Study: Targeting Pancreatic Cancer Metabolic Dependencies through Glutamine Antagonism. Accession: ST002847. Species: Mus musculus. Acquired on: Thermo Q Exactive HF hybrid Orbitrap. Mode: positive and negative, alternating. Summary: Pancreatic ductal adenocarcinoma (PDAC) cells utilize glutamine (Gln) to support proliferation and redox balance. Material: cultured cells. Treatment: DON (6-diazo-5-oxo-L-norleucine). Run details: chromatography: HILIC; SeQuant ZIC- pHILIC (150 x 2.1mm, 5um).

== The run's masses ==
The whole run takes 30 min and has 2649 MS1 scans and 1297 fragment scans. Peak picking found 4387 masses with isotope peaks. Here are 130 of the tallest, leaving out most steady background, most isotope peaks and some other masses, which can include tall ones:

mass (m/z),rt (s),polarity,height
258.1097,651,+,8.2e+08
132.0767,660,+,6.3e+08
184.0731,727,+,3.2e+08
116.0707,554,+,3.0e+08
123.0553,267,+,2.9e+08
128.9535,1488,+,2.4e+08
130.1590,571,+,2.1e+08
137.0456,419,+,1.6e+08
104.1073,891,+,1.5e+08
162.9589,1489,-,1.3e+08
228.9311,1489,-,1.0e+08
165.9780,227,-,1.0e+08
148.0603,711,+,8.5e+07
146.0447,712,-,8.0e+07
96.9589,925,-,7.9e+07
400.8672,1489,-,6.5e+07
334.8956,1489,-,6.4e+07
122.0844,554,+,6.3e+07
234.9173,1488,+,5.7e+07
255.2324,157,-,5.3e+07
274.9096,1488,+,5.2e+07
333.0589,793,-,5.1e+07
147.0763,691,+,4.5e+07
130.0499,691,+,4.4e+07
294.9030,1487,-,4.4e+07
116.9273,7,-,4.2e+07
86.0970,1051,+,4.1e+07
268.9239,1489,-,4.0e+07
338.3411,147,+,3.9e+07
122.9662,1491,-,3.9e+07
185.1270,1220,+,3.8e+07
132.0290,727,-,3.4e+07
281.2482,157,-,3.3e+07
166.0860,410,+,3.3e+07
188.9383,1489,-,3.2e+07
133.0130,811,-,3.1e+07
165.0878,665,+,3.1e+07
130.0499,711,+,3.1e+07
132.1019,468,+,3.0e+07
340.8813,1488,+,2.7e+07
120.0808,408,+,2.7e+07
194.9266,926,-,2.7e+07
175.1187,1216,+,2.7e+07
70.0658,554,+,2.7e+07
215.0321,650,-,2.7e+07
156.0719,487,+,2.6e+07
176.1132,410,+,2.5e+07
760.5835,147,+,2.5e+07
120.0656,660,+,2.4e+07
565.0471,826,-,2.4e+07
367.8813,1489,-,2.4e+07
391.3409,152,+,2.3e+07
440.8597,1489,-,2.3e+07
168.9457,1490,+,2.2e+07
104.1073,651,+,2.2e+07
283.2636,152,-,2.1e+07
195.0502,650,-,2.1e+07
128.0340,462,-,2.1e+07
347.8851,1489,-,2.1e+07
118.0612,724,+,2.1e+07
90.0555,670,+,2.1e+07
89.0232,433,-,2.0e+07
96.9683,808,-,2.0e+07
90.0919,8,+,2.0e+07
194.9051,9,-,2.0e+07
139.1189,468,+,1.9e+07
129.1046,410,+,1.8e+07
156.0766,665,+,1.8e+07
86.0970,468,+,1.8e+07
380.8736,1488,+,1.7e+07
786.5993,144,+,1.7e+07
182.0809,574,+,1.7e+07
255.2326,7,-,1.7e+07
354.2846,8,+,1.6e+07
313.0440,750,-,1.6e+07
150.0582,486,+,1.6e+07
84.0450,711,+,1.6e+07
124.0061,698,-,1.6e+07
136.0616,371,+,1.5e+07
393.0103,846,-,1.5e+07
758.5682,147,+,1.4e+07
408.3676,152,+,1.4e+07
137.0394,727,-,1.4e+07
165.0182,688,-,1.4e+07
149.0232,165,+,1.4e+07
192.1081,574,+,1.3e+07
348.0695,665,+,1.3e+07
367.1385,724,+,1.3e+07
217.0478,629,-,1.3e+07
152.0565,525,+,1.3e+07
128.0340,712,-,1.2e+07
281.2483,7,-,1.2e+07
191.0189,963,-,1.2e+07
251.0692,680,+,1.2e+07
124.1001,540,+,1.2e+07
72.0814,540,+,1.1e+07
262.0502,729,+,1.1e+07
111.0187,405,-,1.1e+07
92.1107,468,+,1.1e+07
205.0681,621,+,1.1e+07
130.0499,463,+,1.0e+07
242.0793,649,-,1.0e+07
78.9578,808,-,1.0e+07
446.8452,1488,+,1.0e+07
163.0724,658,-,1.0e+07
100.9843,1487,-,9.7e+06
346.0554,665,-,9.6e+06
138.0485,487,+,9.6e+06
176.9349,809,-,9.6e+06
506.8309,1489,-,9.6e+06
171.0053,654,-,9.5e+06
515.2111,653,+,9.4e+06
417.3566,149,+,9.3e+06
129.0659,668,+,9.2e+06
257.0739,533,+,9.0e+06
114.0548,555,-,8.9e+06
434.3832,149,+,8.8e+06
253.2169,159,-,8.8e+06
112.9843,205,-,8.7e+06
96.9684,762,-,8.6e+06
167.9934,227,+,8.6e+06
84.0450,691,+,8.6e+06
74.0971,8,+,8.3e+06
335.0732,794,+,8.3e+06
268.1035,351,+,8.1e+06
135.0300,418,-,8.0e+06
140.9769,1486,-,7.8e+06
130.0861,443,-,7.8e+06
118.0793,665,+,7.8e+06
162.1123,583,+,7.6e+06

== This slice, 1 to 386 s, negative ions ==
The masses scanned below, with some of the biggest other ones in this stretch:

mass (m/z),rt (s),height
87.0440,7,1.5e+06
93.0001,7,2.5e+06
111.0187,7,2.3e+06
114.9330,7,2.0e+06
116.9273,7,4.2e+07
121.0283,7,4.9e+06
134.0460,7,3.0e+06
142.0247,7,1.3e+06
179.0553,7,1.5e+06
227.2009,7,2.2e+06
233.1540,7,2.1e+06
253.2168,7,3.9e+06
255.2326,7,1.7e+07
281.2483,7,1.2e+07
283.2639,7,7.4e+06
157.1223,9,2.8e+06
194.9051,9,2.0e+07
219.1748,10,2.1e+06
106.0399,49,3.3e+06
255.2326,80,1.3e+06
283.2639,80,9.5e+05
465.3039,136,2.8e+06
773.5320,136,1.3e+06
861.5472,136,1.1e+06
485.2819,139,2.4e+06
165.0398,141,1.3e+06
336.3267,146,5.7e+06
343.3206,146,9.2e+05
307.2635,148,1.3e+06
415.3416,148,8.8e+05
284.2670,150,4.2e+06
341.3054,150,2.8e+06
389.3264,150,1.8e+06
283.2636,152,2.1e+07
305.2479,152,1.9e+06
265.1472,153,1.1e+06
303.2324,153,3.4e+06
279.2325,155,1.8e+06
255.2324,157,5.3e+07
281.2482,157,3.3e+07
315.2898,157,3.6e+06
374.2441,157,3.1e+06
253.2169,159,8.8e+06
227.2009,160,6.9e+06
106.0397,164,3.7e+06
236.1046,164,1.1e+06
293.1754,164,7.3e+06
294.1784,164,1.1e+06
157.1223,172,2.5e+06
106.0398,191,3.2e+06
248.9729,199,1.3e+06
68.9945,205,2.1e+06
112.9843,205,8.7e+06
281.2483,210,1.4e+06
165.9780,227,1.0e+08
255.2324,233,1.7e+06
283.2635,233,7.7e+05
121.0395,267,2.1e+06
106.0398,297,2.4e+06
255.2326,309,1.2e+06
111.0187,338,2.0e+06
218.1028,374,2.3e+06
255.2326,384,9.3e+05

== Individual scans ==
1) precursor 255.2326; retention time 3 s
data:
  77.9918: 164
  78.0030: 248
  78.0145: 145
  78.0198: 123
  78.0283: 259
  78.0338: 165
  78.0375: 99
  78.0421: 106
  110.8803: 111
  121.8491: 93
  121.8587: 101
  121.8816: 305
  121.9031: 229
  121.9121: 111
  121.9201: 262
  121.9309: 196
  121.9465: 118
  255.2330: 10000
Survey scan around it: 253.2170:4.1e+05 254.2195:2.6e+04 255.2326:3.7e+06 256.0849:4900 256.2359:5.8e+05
Ion formula probably C16H31O2-.

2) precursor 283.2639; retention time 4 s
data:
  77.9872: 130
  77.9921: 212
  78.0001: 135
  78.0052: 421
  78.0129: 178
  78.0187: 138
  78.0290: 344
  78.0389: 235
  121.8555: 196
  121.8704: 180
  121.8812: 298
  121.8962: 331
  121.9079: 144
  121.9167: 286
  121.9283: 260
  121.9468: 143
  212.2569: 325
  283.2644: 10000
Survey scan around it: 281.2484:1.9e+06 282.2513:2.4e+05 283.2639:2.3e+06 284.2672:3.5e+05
Ion formula probably C18H35O2-.

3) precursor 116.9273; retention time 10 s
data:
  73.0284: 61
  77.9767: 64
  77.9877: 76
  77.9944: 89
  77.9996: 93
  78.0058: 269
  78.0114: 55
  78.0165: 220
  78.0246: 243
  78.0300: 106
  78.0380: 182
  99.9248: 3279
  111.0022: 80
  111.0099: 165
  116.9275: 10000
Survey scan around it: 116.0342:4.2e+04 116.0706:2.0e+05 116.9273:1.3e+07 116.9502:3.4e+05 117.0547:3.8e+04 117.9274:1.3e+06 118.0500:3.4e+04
Likely inorganic or metal-containing ion. This scan alone may not settle the call.

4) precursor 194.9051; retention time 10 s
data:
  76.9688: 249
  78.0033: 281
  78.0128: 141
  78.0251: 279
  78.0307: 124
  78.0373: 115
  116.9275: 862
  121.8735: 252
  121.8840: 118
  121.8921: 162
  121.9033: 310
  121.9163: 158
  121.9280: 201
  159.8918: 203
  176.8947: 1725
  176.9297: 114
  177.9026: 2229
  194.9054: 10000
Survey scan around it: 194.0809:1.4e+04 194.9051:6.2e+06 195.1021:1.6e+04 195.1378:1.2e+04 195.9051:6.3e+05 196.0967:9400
Likely inorganic or metal-containing ion.

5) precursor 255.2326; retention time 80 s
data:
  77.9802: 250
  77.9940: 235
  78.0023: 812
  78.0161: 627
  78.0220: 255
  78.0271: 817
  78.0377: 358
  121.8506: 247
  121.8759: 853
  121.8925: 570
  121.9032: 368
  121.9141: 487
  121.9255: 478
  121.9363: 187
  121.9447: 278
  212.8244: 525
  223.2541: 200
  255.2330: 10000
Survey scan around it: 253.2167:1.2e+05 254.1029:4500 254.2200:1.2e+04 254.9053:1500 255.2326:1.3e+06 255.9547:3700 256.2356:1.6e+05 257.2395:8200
Ion formula probably C16H31O2-.

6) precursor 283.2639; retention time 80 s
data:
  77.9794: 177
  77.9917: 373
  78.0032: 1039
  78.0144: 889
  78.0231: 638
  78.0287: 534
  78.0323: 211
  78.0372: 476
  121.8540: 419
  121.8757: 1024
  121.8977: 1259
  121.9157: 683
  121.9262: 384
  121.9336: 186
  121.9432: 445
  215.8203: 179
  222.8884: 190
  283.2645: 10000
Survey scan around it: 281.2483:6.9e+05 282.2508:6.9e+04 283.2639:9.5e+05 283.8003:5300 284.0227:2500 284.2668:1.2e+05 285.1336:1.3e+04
Ion formula probably C18H35O2-.

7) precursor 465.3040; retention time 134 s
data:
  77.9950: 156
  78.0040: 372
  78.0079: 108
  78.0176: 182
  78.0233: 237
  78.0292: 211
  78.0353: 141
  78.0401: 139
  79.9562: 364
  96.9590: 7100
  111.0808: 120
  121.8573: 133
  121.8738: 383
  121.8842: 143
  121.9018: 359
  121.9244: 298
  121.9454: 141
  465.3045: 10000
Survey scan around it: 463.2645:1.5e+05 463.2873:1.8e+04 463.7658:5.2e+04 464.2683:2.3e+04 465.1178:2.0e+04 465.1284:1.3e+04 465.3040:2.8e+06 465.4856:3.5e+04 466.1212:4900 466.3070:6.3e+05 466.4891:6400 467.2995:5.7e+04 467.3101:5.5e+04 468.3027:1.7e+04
Ion formula probably C27H45O4S-.

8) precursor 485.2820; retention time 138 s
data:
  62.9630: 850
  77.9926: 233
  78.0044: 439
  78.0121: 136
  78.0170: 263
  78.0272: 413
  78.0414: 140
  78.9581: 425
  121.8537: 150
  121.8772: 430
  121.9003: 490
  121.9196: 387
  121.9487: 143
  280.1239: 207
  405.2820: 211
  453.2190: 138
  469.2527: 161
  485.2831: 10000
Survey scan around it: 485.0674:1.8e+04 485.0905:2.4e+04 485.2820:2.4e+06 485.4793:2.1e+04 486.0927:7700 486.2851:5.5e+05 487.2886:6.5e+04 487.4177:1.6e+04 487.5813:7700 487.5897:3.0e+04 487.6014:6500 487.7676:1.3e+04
Ion formula probably C29H42O4P-.

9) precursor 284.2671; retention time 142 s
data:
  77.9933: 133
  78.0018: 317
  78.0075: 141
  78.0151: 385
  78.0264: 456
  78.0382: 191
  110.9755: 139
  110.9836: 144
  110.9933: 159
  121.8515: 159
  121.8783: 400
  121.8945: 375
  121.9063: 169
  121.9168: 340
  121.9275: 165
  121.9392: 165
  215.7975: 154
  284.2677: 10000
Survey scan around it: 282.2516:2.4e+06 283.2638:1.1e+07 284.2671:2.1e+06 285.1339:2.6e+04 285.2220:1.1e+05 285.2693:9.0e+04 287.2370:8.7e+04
Ion formula probably C18H35O2-. The selected precursor is its M+1 isotope peak.

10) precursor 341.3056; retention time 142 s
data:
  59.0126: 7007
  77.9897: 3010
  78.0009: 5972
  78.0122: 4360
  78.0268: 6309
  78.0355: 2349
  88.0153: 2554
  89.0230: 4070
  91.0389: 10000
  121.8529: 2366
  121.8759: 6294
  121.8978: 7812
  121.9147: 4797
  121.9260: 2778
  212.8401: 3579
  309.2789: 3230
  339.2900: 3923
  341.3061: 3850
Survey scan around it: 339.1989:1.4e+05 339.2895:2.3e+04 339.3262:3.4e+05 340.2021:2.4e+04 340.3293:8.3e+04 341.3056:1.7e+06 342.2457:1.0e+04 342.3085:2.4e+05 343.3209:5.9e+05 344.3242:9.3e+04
The ion is C21H41O3-. Some main peaks are unassigned, so the spectrum may be mixed.

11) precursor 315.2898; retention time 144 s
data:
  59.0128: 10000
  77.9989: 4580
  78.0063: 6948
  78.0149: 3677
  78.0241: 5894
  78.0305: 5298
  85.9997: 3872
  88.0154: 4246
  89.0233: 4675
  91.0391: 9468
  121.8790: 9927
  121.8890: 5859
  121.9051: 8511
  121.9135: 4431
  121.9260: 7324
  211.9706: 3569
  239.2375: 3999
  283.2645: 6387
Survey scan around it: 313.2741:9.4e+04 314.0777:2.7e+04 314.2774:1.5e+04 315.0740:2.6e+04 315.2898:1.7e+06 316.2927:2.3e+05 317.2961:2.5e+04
The ion is C19H39O3-. This scan alone may not settle the call. Some main peaks are unassigned, so the spectrum may be mixed.

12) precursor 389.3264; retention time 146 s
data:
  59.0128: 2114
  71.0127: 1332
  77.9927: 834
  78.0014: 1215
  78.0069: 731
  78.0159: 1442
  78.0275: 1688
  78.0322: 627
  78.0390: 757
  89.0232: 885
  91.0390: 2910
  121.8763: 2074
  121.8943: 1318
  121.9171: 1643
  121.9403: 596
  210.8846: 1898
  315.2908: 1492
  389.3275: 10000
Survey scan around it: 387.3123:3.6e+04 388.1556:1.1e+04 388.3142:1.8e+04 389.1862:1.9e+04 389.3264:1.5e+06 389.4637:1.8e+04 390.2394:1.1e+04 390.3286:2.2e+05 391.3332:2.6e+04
Ion formula probably C22H45O5-.

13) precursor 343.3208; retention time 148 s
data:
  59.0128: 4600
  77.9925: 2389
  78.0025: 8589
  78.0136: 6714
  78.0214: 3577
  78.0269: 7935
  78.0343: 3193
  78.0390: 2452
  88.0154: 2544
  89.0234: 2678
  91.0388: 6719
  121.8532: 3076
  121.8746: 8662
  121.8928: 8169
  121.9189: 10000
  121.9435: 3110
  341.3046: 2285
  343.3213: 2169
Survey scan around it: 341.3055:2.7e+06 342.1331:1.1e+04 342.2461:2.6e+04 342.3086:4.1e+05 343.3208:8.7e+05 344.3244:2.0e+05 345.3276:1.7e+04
Ion formula probably C21H43O3-. This scan alone may not settle the call. Some main peaks are unassigned, so the spectrum may be mixed.

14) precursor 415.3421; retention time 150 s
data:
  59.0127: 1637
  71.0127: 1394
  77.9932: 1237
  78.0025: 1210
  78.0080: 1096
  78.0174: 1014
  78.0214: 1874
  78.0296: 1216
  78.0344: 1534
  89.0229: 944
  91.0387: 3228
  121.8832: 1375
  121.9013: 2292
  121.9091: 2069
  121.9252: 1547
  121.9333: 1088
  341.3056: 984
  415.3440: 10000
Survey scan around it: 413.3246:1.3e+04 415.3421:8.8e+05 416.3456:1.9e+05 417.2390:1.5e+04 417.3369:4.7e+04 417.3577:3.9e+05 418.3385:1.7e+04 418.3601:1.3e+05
The ion is C24H47O5-. Some main peaks are unassigned, so the spectrum may be mixed.

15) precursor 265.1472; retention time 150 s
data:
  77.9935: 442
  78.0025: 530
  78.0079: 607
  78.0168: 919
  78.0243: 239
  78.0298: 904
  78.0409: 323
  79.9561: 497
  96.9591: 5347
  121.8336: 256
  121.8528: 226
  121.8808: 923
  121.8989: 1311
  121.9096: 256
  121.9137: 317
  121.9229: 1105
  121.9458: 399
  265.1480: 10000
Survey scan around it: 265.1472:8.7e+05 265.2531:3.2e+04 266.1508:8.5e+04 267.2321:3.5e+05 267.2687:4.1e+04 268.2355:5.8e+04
The ion is C12H25O4S-. This scan alone may not settle the call.

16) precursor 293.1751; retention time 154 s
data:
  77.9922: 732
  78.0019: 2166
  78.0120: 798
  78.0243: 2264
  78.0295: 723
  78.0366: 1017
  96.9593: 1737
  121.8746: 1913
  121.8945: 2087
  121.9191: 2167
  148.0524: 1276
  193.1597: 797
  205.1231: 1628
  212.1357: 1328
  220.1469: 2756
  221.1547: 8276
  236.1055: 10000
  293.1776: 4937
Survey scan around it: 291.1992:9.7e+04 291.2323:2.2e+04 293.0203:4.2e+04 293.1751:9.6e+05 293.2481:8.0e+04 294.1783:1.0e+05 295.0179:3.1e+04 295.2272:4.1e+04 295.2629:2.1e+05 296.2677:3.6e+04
The ion is C17H25O4-.

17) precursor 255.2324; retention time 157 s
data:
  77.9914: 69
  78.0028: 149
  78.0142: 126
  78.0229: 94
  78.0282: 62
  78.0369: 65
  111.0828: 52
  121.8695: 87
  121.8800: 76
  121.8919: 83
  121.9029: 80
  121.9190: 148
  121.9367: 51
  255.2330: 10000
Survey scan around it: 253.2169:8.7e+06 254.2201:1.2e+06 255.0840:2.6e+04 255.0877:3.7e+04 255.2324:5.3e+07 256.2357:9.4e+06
Likely formula C16H32O2 ([M-H]-, ion C16H31O2-).

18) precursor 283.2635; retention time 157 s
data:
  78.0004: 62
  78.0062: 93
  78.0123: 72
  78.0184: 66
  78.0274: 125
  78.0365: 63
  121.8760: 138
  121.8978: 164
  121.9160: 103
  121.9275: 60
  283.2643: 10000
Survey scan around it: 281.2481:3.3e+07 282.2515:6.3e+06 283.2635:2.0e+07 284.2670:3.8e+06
Ion formula probably C18H35O2-.

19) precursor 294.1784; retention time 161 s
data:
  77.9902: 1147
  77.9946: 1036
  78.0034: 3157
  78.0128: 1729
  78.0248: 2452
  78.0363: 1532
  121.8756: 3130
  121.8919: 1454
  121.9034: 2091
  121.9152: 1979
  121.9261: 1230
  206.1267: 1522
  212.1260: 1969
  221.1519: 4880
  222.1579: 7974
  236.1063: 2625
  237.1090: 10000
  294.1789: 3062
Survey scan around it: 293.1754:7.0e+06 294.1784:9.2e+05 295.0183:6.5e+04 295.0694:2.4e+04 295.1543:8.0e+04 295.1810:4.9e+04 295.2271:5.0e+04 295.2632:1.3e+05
The ion is C17H25O4-. The selected precursor is its M+1 isotope peak.

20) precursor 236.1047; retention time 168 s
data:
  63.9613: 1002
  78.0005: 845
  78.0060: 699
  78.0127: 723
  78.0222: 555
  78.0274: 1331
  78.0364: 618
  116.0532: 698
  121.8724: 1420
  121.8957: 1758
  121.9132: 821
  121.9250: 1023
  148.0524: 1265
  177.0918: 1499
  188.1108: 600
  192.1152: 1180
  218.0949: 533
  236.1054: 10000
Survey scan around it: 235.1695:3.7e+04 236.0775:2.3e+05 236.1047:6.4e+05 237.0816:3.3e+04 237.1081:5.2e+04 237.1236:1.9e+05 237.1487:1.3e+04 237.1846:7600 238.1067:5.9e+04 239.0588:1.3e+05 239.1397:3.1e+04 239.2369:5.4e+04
Neutral losses: H2O to 218.0949, CO2 to 192.1152. No confident formula. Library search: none.

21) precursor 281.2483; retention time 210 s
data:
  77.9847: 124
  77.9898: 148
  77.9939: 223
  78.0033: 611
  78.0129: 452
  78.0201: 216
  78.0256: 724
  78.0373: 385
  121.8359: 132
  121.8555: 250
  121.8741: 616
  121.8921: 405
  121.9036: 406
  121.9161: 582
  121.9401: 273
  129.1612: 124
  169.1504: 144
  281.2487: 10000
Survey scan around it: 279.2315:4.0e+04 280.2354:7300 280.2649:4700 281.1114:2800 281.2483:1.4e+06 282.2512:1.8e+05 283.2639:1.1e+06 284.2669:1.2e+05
Ion formula probably C18H33O2-.

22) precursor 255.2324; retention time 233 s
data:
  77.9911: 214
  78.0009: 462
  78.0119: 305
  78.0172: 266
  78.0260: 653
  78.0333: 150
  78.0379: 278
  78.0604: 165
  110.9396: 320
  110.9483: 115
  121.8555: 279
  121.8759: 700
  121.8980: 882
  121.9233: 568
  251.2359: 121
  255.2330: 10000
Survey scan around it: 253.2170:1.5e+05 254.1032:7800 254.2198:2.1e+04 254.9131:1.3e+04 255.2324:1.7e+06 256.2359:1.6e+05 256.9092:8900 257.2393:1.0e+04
Ion formula probably C16H31O2-.

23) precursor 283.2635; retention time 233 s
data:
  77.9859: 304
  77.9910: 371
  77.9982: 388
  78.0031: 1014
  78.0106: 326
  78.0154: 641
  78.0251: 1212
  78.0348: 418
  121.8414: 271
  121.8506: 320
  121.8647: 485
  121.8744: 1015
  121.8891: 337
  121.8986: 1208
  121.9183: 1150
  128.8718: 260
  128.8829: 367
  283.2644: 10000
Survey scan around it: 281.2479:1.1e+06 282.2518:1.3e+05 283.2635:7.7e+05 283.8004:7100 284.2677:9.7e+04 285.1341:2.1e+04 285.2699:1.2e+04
Ion formula probably C18H35O2-.

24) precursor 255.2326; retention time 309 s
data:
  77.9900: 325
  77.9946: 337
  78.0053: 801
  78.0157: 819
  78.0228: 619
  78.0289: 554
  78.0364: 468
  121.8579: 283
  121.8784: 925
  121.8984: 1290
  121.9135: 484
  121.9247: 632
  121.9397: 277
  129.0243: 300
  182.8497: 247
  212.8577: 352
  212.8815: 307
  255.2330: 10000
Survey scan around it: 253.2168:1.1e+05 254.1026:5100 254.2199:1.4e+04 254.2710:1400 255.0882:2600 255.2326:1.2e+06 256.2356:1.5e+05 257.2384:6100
Ion formula probably C16H31O2-. This scan alone may not settle the call.

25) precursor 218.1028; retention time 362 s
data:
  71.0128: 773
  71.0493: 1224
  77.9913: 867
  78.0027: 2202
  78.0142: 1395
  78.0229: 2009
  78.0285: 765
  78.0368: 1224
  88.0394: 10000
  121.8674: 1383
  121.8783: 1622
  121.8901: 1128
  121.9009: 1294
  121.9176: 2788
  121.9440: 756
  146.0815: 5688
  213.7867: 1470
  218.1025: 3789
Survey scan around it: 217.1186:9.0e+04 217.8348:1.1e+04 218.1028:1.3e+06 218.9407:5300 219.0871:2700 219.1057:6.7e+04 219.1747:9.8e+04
The ion is C9H16NO5-. This scan alone may not settle the call.

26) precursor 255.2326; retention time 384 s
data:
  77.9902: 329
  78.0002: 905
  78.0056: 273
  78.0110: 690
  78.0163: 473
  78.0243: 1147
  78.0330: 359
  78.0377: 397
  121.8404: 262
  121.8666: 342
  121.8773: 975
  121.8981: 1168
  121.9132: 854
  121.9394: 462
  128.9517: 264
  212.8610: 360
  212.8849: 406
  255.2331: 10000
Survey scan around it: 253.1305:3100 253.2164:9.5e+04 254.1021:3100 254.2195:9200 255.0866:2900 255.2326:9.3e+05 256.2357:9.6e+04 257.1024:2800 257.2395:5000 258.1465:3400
Likely formula C16H32O2 ([M-H]-, ion C16H31O2-).

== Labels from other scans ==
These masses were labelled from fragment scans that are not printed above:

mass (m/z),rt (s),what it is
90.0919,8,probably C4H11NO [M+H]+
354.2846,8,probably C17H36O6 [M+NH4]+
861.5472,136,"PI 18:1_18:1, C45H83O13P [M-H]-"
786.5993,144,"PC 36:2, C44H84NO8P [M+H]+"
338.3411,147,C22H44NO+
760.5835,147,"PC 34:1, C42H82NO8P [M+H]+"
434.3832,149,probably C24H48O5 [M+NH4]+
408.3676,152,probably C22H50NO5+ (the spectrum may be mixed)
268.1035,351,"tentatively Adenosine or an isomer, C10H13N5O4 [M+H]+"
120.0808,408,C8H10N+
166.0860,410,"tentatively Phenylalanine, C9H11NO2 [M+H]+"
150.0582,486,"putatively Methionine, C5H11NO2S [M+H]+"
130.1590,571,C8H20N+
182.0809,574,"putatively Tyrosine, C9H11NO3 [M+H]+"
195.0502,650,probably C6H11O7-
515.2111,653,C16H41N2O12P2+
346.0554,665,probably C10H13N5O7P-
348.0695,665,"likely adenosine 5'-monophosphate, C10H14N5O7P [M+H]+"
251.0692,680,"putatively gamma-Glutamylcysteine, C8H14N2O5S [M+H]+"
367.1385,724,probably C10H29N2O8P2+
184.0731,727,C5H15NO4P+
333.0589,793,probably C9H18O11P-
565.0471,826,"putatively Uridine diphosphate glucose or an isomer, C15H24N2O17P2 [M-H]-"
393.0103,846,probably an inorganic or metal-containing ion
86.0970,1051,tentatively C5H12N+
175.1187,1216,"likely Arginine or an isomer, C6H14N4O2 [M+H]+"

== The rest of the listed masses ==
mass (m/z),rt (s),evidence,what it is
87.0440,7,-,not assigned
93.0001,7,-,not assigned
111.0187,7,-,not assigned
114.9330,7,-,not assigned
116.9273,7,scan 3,probably an inorganic or metal-containing ion
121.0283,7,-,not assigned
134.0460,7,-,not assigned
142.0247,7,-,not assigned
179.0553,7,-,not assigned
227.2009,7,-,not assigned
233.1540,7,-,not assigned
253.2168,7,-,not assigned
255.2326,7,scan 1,tentatively C16H31O2-
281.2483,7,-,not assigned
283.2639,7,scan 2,tentatively C18H35O2-
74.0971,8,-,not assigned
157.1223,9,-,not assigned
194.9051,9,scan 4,probably an inorganic or metal-containing ion
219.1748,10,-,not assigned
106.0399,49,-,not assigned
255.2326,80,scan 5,tentatively C16H31O2-
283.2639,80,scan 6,tentatively C18H35O2-
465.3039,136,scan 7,tentatively C27H45O4S-
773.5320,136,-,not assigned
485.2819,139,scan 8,tentatively C29H42O4P-
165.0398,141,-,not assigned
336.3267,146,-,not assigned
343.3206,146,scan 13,tentatively C21H43O3- (the spectrum may be mixed)
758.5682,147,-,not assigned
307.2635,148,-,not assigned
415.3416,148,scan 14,probably C24H47O5- (the spectrum may be mixed)
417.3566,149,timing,probably [M+H]+ of the molecule that gives 434.3832 (C24H48O5)
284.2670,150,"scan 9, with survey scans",probably an isotope peak of 283.2636
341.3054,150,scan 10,probably C21H41O3- (the spectrum may be mixed)
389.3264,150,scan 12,tentatively C22H45O5-
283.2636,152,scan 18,tentatively C18H35O2-
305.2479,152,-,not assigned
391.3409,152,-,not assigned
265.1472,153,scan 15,probably C12H25O4S-
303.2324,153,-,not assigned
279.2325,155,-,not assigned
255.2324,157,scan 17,probably C16H32O2 [M-H]-
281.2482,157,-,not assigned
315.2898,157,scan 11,probably C19H39O3- (the spectrum may be mixed)
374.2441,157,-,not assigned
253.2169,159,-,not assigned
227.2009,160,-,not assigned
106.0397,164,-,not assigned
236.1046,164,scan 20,not assigned
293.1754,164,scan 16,probably C17H25O4-
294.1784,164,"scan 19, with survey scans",probably an isotope peak of 293.1754
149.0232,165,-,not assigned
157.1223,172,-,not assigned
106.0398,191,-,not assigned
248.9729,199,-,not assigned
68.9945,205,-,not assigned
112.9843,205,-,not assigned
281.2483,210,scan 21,tentatively C18H33O2-
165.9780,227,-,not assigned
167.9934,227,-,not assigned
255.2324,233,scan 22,tentatively C16H31O2-
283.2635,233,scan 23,tentatively C18H35O2-
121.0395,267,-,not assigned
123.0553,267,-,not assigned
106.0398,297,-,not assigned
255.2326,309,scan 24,tentatively C16H31O2-
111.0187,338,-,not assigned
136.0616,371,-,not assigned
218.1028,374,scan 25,probably C9H16NO5-
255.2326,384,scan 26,probably C16H32O2 [M-H]-
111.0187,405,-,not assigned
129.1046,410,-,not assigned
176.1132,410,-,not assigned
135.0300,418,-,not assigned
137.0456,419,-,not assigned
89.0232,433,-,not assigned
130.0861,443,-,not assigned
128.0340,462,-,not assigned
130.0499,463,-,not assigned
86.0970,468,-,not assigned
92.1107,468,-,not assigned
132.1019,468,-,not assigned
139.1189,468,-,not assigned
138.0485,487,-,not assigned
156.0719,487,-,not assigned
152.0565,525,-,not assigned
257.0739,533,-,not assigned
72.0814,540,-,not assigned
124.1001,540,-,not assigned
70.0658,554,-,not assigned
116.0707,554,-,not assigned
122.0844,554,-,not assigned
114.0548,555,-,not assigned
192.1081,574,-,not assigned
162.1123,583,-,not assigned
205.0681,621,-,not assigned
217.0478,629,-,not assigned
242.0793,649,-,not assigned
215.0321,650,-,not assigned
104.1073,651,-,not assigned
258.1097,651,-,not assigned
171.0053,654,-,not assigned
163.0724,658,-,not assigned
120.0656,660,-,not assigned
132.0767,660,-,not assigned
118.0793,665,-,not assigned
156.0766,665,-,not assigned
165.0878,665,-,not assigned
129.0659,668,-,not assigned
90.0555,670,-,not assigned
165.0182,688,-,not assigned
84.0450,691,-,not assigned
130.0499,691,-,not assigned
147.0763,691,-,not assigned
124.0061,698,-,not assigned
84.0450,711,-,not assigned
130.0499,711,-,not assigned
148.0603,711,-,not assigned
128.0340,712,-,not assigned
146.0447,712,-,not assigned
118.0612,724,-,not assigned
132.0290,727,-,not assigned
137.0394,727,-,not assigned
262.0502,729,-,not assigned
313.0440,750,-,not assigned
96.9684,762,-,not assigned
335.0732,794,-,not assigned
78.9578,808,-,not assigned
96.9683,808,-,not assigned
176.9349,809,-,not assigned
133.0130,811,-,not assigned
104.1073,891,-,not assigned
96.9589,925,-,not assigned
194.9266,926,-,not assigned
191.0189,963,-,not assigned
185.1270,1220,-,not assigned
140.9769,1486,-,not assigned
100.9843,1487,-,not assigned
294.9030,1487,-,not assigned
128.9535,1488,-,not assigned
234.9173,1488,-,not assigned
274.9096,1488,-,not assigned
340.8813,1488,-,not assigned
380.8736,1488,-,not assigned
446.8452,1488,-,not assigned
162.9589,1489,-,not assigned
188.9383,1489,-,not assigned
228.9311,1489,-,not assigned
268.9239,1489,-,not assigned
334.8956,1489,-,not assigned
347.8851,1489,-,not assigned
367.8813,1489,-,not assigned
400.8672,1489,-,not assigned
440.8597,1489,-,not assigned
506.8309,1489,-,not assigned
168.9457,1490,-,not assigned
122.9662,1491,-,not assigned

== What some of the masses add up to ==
- At 149 s, 2 masses probably come from one molecule, C24H48O5: 434.3832 [M+NH4]+ and 417.3566 [M+H]+.